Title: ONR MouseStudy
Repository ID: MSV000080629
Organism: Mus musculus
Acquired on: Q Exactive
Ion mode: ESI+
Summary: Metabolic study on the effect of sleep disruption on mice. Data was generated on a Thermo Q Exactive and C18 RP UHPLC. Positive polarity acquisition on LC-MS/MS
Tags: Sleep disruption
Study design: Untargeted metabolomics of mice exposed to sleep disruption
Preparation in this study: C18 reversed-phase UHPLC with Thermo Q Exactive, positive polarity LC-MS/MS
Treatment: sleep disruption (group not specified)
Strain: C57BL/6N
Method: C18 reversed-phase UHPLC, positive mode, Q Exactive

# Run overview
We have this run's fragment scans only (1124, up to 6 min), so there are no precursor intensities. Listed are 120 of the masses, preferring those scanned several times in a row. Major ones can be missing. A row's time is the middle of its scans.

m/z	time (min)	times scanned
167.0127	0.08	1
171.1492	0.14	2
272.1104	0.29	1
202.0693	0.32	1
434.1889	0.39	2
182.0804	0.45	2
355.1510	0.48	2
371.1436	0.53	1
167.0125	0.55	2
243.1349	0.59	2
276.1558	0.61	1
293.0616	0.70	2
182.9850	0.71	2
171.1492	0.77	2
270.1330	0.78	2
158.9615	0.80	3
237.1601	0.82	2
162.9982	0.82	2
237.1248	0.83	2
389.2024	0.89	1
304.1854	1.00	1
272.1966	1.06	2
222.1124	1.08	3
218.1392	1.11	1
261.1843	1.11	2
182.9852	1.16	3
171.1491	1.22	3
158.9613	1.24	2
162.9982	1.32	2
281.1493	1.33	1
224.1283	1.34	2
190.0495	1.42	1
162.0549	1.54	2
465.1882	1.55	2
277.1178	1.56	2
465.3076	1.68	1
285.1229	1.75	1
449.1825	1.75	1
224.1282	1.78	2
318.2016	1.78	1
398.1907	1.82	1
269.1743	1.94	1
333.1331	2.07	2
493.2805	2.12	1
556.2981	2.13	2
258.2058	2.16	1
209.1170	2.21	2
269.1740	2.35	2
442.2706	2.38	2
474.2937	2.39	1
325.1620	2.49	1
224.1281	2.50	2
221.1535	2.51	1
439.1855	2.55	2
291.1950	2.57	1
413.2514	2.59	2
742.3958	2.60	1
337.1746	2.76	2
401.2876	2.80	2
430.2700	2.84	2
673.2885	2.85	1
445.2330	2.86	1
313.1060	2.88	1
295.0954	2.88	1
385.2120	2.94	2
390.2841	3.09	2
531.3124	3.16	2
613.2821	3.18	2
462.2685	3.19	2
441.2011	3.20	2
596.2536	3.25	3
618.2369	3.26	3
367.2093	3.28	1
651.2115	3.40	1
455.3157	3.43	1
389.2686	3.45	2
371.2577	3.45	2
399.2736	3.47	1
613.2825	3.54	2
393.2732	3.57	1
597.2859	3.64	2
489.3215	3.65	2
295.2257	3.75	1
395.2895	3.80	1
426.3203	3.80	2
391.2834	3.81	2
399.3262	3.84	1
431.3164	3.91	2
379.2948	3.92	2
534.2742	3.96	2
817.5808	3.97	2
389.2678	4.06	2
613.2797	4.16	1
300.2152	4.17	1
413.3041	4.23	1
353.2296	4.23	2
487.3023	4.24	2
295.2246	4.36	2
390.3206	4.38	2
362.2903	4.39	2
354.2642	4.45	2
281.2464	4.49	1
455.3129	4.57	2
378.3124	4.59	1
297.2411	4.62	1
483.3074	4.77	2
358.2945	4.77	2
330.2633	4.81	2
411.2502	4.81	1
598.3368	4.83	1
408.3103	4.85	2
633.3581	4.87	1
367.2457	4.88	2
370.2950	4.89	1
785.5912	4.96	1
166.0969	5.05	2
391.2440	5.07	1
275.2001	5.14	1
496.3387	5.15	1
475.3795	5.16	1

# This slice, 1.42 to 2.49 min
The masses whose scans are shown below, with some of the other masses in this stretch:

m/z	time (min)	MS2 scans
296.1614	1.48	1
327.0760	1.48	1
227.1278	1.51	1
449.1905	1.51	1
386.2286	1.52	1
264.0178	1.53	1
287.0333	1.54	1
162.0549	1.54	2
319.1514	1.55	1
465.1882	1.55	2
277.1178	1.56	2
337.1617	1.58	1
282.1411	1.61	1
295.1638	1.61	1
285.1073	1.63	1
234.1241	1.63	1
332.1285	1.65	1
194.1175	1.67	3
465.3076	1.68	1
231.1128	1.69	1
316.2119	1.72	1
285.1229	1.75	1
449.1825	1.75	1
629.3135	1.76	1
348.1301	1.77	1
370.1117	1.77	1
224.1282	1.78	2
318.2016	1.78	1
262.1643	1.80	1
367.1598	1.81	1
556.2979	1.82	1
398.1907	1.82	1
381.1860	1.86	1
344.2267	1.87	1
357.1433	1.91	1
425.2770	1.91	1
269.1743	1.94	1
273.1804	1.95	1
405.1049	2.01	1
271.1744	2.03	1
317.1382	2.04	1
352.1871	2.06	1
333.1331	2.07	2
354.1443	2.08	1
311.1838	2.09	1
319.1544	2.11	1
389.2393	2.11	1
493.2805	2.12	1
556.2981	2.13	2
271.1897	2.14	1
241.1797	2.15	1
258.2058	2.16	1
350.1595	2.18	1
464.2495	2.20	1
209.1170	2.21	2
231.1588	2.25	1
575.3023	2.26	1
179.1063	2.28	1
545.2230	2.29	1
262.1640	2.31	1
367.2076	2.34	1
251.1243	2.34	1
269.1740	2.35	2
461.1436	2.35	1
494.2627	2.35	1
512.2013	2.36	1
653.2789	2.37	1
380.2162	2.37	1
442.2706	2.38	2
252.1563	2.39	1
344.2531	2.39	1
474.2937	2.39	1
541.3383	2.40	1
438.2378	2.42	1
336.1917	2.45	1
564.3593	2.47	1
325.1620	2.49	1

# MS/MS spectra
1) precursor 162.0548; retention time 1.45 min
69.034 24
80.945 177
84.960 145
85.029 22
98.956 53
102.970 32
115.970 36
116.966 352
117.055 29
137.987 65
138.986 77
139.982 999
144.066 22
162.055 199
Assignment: Best ion formula, uncertain: C9H8NO2+. Possibly formed in the source. Some main peaks are unassigned, so the spectrum may be mixed.

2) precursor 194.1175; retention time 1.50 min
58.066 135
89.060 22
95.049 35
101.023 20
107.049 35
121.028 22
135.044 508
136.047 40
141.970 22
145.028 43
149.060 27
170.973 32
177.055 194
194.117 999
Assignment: Best ion formula, uncertain: C11H16NO2+.
Annotated peaks:
- 58.066: C3H8N+
- 95.049: C6H7O+ (C5H9NO lost)
- 107.049: C7H7O+ (C4H9NO lost)
- 121.028: C7H5O2+ (C4H11N lost)
- 135.044: C8H7O2+ (C3H9N lost)
- 149.060: C9H9O2+ (C2H7N lost)
- 194.117: precursor
Structure candidates for C11H16NO2 [M]+, most likely first:
- (4-carboxyphenyl)methyl-trimethylazanium, C[N+](C)(C)Cc1ccc(C(=O)O)cc1 (0.16)
- not listed (0.84)

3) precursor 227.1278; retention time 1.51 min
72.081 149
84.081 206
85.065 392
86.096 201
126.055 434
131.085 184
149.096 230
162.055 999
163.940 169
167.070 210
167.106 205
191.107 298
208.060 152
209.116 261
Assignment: Precursor loses 2 H2O to 191.107, C2H4O2 to 167.106. Low-mass fragments fit 86.096 C5H12N+, 84.081 C5H10N+, 72.081 C4H10N+.

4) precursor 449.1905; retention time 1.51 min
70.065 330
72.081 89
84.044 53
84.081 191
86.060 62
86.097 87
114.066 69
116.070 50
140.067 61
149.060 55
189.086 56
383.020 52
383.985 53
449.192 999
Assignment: Low-mass fragments fit 116.070 C5H10NO2+, 86.097 C5H12N+, 86.060 C4H8NO+, 84.081 C5H10N+, 84.044 C4H6NO+, 72.081 C4H10N+, 70.065 C4H8N+.

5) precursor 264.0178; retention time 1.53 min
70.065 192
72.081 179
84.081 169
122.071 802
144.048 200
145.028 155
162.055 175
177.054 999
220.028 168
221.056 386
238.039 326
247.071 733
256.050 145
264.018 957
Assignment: Precursor loses CO2 to 220.028. Low-mass fragments fit 70.065 C4H8N+.

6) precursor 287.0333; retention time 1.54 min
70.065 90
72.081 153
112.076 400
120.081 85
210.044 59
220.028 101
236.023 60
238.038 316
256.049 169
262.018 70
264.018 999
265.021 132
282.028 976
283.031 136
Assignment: Low-mass fragments fit 120.081 C8H10N+, 72.081 C4H10N+, 70.065 C4H8N+.

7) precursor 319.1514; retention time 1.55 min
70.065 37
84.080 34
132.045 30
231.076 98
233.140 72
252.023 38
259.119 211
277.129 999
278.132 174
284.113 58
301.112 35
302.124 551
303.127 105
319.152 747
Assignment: Best ion formula, uncertain: C14H19N6O3+.
Annotated peaks:
- 231.076: C12H11N2O3+ (C2H8N4 lost)
- 233.140: C12H17N4O+ (C2H2N2O2 lost)
- 259.119: C13H15N4O2+ (CH4N2O lost)
- 277.129: C13H17N4O3+ (CH2N2 lost)
- 284.113: C14H14N5O2+ (H2O + NH3 lost)
- 302.124: C14H16N5O3+ (NH3 lost)
- 319.152: precursor

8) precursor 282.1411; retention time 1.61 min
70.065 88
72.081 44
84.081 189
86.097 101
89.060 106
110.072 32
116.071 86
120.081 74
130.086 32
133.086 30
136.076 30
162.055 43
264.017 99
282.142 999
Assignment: Low-mass fragments fit 116.071 C5H10NO2+, 89.060 C4H9O2+, 86.097 C5H12N+, 84.081 C5H10N+, 72.081 C4H10N+, 70.065 C4H8N+.

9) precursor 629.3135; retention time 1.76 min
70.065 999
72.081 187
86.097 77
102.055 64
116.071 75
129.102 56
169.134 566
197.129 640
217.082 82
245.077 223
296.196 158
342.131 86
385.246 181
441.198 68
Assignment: C27H45N6O11+; most likely C27H44N6O11 as [M+H]+. No structure assigned. Class: Polypeptides.
Annotated peaks:
- 70.065: C4H8N+
- 72.081: C4H10N+
- 86.097: C5H12N+
- 102.055: C4H8NO2+
- 116.071: C5H10NO2+
- 129.102: C6H13N2O+
- 169.134: C9H17N2O+
- 197.129: C10H17N2O2+
- 296.196: C15H26N3O3+
Structure candidates for C27H44N6O11 [M+H]+, most likely first:
- CC(NC(=O)C(NC(=O)C(NC(=O)C1CCCN1C(=O)C(CCC(=O)O)NC(=O)C(N)CC(=O)O)C(C)C)C(C)C)C(=O)O (in silico) (0.13)
- not listed (0.87)

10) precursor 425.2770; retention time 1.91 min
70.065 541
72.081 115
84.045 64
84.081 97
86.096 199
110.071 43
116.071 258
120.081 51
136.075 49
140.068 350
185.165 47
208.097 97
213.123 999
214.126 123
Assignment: C21H37N4O5+; most likely C21H36N4O5 as [M+H]+. No structure assigned. Class: Polypeptides.
Annotated peaks:
- 70.065: C4H8N+
- 72.081: C4H10N+
- 84.045: C4H6NO+
- 84.081: C5H10N+
- 86.096: C5H12N+
- 110.071: C5H8N3+
- 116.071: C5H10NO2+
- 120.081: C8H10N+
- 136.075: C8H10NO+
- 185.165: C10H21N2O+
- 208.097: C11H14NO3+
- 213.123: C10H17N2O3+
Structure candidates for C21H36N4O5 [M+H]+, most likely first:
- CC(C)CC(N)C(=O)NC(C(=O)N1CCCC1C(=O)N1CCCC1C(=O)O)C(C)C (0.08)
- CCC(C)C(N)C(=O)NC(C(=O)N1CCCC1C(=O)N1CCCC1C(=O)O)C(C)C (in silico) (0.05)
- CCC(C)C(NC(=O)C(N)C(C)C)C(=O)N1CCCC1C(=O)N1CCCC1C(=O)O (in silico) (0.04)
- not listed (0.83)

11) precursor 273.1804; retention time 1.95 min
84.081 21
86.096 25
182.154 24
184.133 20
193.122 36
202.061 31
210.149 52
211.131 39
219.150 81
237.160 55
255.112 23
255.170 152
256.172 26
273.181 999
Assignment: C13H25N2O4+; most likely C13H24N2O4 as [M+H]+. No structure assigned.
Annotated peaks:
- 84.081: C5H10N+
- 86.096: C5H12N+
- 182.154: C11H20NO+ (C2H5NO3 lost)
- 184.133: C10H18NO2+ (C3H7NO2 lost)
- 193.122: C12H17O2+
- 210.149: C12H20NO2+ (CH5NO2 lost)
- 219.150: C13H19N2O+ (3 H2O lost)
- 237.160: C13H21N2O2+ (2 H2O lost)
- 255.170: C13H23N2O3+ (H2O lost)
- 273.181: precursor

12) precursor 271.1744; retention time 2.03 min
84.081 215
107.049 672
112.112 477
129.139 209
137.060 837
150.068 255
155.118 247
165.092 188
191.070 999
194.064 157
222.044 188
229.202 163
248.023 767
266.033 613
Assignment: Low-mass fragments fit 129.139 C7H17N2+, 112.112 C7H14N+, 84.081 C5H10N+.

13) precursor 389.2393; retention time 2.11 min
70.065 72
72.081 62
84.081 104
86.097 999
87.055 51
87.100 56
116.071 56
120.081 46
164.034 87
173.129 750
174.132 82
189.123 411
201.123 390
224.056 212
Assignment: C17H33N4O6+; most likely C17H32N4O6 as [M+H]+. No structure assigned. Class: Polypeptides.
Annotated peaks:
- 70.065: C4H8N+
- 72.081: C4H10N+
- 84.081: C5H10N+
- 86.097: C5H12N+
- 87.055: C3H7N2O+
- 116.071: C5H10NO2+
- 120.081: C8H10N+
- 164.034: C8H6NO3+
- 173.129: C8H17N2O2+
- 189.123: C8H17N2O3+
- 201.123: C9H17N2O3+
Structure candidates for C17H32N4O6 [M+H]+, most likely first:
- CC(C)CC(NC(=O)C(N)CO)C(=O)NC(CC(C)C)C(=O)NCC(=O)O (in silico) (0.12)
- CCC(C)C(NC(=O)C(N)CO)C(=O)NC(CC(C)C)C(=O)NCC(=O)O (in silico) (0.03)
- not listed (0.85)

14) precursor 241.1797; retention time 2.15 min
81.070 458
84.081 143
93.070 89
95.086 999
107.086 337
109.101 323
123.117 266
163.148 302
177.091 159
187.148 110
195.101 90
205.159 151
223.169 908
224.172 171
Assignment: Precursor ion composition C14H25O3+; no structure assigned.
Annotated peaks:
- 81.070: C6H9+
- 93.070: C7H9+
- 95.086: C7H11+
- 107.086: C8H11+
- 109.101: C8H13+
- 123.117: C9H15+
- 163.148: C12H19+ (C2H6O3 lost)
- 187.148: C14H19+ (3 H2O lost)
- 205.159: C14H21O+ (2 H2O lost)
- 223.169: C14H23O2+ (H2O lost)

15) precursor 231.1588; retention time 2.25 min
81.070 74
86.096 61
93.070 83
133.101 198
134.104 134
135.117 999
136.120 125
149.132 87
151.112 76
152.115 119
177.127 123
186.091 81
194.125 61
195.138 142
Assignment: C12H23O4+; most likely C12H22O4 as [M+H]+. No structure assigned.
Annotated peaks:
- 81.070: C6H9+
- 93.070: C7H9+
- 133.101: C10H13+
- 135.117: C10H15+
- 149.132: C11H17+
- 151.112: C10H15O+
- 177.127: C12H17O+ (3 H2O lost)
- 195.138: C12H19O2+ (2 H2O lost)

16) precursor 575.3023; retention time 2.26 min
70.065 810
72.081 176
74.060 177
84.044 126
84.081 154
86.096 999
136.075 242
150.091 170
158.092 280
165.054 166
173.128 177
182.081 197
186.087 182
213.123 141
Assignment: C24H43N6O10+; most likely C24H42N6O10 as [M+H]+. No structure assigned. This scan alone may not settle the call.
Annotated peaks:
- 70.065: C4H8N+
- 72.081: C4H10N+
- 74.060: C3H8NO+
- 84.044: C4H6NO+
- 84.081: C5H10N+
- 86.096: C5H12N+
- 136.075: C8H10NO+
- 150.091: C9H12NO+
- 158.092: C6H12N3O2+
- 165.054: C9H9O3+
- 173.128: C8H17N2O2+
- 182.081: C9H12NO3+
- 186.087: C7H12N3O3+
- 213.123: C10H17N2O3+

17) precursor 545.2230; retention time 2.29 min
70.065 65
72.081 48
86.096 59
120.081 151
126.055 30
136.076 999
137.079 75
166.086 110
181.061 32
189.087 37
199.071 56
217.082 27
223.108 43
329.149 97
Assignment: C26H33N4O9+; most likely C26H32N4O9 as [M+H]+. No structure assigned. Class: Polypeptides.
Annotated peaks:
- 70.065: C4H8N+
- 72.081: C4H10N+
- 86.096: C5H12N+
- 120.081: C8H10N+
- 136.076: C8H10NO+
- 166.086: C9H12NO2+
- 199.071: C8H11N2O4+
- 223.108: C11H15N2O3+
- 329.149: C18H21N2O4+
Structure candidates for C26H32N4O9 [M+H]+, most likely first:
- NC(CCC(=O)O)C(=O)NC(CO)C(=O)NC(Cc1ccc(O)cc1)C(=O)NC(Cc1ccccc1)C(=O)O (in silico) (0.22)
- not listed (0.78)

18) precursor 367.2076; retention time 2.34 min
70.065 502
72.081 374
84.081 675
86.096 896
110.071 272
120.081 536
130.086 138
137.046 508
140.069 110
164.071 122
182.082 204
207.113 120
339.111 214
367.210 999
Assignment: Candidate ion formulas, none certain: C15H31N2O8+, score 0.34. Low-mass fragments fit 120.081 C8H10N+, 86.096 C5H12N+, 84.081 C5H10N+, 72.081 C4H10N+, 70.065 C4H8N+.

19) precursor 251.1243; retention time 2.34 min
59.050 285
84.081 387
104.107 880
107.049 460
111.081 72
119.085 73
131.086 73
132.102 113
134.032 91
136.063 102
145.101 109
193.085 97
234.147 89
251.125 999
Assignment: Low-mass fragments fit 104.107 C5H14NO+, 84.081 C5H10N+, 59.050 C3H7O+.

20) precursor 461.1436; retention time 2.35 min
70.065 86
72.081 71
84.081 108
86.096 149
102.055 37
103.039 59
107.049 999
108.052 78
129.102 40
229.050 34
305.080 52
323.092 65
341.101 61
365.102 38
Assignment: Low-mass fragments fit 103.039 C4H7O3+, 86.096 C5H12N+, 84.081 C5H10N+, 72.081 C4H10N+, 70.065 C4H8N+.

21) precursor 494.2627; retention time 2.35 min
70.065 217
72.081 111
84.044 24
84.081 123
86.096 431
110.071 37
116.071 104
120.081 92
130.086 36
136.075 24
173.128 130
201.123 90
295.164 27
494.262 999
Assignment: C26H37N3NaO5+; most likely C26H37N3O5 as [M+Na]+. No structure assigned. Class: Phenols. This ion alone may not settle the call.
Annotated peaks:
- 70.065: C4H8N+
- 72.081: C4H10N+
- 84.044: C4H6NO+
- 84.081: C5H10N+
- 86.096: C5H12N+
- 110.071: C5H8N3+
- 116.071: C5H10NO2+
- 120.081: C8H10N+
- 130.086: C6H12NO2+
- 136.075: C8H10NO+
- 173.128: C8H17N2O2+
- 201.123: C9H17N2O3+
- 494.262: precursor

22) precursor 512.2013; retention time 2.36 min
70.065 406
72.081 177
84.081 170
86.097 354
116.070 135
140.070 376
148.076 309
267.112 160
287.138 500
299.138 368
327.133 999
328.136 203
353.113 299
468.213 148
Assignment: Best ion formula, uncertain: C26H30N3O8+.
Annotated peaks:
- 70.065: C4H8N+
- 72.081: C4H10N+
- 84.081: C5H10N+
- 86.097: C5H12N+
- 116.070: C5H10NO2+
- 140.070: C7H10NO2+
- 148.076: C9H10NO+
- 267.112: C16H15N2O2+
- 287.138: C16H19N2O3+
- 299.138: C17H19N2O3+
- 327.133: C18H19N2O4+
- 353.113: C19H17N2O5+
- 468.213: C25H30N3O6+ (CO2 lost)

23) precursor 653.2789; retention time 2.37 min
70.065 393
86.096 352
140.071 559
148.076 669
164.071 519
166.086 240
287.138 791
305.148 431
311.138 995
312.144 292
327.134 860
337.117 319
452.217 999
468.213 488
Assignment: Low-mass fragments fit 86.096 C5H12N+, 70.065 C4H8N+.

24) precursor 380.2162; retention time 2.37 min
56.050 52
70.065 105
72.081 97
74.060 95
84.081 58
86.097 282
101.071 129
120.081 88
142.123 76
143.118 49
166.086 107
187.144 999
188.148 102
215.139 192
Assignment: Tentatively Thr-Ile-Phe, CCC(C)C(NC(=O)C(N)C(C)O)C(=O)NC(Cc1ccccc1)C(=O)O or a related isomer (C19H29N3O5, [M+H]+). Class: Polypeptides.
Annotated peaks:
- 56.050: C3H6N+
- 70.065: C4H8N+
- 72.081: C4H10N+
- 74.060: C3H8NO+
- 84.081: C5H10N+
- 86.097: C5H12N+
- 101.071: C4H9N2O+
- 120.081: C8H10N+
- 142.123: C8H16NO+
- 143.118: C7H15N2O+
- 166.086: C9H12NO2+
- 187.144: C9H19N2O2+
- 215.139: C10H19N2O3+

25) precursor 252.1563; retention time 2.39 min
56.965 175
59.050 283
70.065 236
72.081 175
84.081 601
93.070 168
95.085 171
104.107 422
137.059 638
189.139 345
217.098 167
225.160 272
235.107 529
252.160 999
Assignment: Best ion formula, uncertain: C14H22NO3+.
Annotated peaks:
- 59.050: C3H7O+
- 70.065: C4H8N+
- 72.081: C4H10N+
- 84.081: C5H10N+
- 93.070: C7H9+
- 95.085: C7H11+
- 104.107: C5H14NO+
- 137.059: C8H9O2+
- 252.160: precursor

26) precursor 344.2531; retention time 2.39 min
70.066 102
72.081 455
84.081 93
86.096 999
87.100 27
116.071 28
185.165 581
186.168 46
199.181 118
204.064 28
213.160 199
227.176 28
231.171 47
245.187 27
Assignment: C17H34N3O4+; most likely C17H33N3O4 as [M+H]+. No structure assigned. This scan alone may not settle the call.
Annotated peaks:
- 70.066: C4H8N+
- 72.081: C4H10N+
- 84.081: C5H10N+
- 86.096: C5H12N+
- 185.165: C10H21N2O+
- 199.181: C11H23N2O+
- 213.160: C11H21N2O2+
- 231.171: C11H23N2O3+

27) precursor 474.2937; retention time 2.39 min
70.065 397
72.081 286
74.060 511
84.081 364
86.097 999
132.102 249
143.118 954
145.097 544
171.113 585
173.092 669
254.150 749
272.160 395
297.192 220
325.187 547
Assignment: C21H40N5O7+; most likely C21H39N5O7 as [M+H]+. No structure assigned. Class: Carboxylic acids and derivatives.
Annotated peaks:
- 70.065: C4H8N+
- 72.081: C4H10N+
- 74.060: C3H8NO+
- 84.081: C5H10N+
- 86.097: C5H12N+
- 132.102: C6H14NO2+
- 143.118: C7H15N2O+
- 145.097: C6H13N2O2+
- 171.113: C8H15N2O2+
- 173.092: C7H13N2O3+
- 254.150: C12H20N3O3+
- 272.160: C12H22N3O4+
- 325.187: C15H25N4O4+

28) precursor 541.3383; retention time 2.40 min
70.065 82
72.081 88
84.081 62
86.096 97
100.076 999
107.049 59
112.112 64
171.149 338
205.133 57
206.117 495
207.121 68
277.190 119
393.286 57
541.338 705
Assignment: C30H45N4O5+; most likely C30H44N4O5 as [M+H]+. No structure assigned. Class: Phenols.
Annotated peaks:
- 70.065: C4H8N+
- 72.081: C4H10N+
- 84.081: C5H10N+
- 86.096: C5H12N+
- 100.076: C5H10NO+
- 107.049: C7H7O+
- 112.112: C7H14N+
- 171.149: C9H19N2O+
- 205.133: C12H17N2O+
- 206.117: C12H16NO2+
- 277.190: C16H25N2O2+
- 393.286: C21H37N4O3+
- 541.338: precursor
Structure candidates for C30H44N4O5 [M+H]+, most likely first:
- CC(=O)NCCCNCCCCN(CCCNC(=O)CCc1ccc(O)cc1)C(=O)CCc1ccc(O)cc1 (in silico) (0.20)
- not listed (0.80)

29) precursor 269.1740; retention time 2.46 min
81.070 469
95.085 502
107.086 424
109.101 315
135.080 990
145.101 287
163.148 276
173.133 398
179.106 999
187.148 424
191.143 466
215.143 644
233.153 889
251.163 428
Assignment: Precursor loses H2O to 251.163, 2 H2O to 233.153, 3 H2O to 215.143. Low-mass fragments fit 163.148 C12H19+, 109.101 C8H13+, 107.086 C8H11+, 95.085 C7H11+, 81.070 C6H9+.

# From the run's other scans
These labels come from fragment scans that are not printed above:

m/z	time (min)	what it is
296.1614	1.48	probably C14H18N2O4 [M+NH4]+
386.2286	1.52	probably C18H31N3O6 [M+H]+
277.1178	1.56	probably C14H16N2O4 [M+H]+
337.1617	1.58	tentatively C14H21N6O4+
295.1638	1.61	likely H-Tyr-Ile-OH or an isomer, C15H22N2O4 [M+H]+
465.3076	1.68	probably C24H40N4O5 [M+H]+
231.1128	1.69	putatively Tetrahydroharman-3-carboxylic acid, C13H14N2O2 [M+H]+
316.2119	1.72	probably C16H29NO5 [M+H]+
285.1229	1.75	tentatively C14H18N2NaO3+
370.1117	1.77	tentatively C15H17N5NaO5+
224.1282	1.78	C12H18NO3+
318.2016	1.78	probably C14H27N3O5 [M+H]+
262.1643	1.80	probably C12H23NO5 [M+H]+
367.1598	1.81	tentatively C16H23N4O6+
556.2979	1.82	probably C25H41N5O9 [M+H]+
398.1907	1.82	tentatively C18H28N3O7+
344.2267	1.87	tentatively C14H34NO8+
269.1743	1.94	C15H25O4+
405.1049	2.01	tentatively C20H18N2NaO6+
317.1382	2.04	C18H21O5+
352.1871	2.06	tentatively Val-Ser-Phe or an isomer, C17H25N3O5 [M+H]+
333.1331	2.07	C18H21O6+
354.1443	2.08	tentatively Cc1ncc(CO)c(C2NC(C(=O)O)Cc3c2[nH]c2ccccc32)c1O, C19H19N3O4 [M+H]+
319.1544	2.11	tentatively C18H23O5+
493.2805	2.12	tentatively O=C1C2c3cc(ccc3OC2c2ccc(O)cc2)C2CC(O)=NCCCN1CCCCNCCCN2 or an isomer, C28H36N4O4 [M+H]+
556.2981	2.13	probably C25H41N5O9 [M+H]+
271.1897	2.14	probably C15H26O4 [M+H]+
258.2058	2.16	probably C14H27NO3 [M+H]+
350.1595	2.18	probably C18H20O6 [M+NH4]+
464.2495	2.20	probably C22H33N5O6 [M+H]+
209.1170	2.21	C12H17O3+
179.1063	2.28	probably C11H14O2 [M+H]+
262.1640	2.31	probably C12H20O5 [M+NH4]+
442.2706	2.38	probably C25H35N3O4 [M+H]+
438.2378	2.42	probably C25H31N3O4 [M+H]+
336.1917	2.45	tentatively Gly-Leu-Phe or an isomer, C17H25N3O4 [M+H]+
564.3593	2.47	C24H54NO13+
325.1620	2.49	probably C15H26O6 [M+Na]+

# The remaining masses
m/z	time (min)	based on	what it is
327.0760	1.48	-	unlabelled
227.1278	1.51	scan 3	unlabelled
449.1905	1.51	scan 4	unlabelled
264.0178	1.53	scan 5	unlabelled
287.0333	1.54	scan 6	unlabelled
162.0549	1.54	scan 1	tentatively C9H8NO2+ (the spectrum may be mixed)
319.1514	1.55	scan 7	tentatively C14H19N6O3+
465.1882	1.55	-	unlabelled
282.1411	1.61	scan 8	unlabelled
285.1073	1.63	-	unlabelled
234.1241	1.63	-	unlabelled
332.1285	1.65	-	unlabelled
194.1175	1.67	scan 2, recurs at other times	tentatively C11H16NO2+ (perhaps background, or a peak's tail)
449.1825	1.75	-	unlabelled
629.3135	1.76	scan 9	probably C27H44N6O11 [M+H]+
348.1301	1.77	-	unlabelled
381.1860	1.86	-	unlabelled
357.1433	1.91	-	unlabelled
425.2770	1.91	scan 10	probably C21H36N4O5 [M+H]+
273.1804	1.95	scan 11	probably C13H24N2O4 [M+H]+
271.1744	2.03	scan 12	unlabelled
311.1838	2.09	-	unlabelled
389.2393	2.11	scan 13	probably C17H32N4O6 [M+H]+
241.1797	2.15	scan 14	C14H25O3+
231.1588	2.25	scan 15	probably C12H22O4 [M+H]+
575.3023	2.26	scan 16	probably C24H42N6O10 [M+H]+
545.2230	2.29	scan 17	probably C26H32N4O9 [M+H]+
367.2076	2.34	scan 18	unlabelled
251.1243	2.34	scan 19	unlabelled
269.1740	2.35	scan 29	unlabelled
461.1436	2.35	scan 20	unlabelled
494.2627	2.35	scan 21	probably C26H37N3O5 [M+Na]+
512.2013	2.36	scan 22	tentatively C26H30N3O8+
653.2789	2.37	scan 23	unlabelled
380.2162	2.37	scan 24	tentatively Thr-Ile-Phe or an isomer, C19H29N3O5 [M+H]+
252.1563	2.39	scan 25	tentatively C14H22NO3+
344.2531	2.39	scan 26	probably C17H33N3O4 [M+H]+
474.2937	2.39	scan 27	probably C21H39N5O7 [M+H]+
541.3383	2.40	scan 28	probably C30H44N4O5 [M+H]+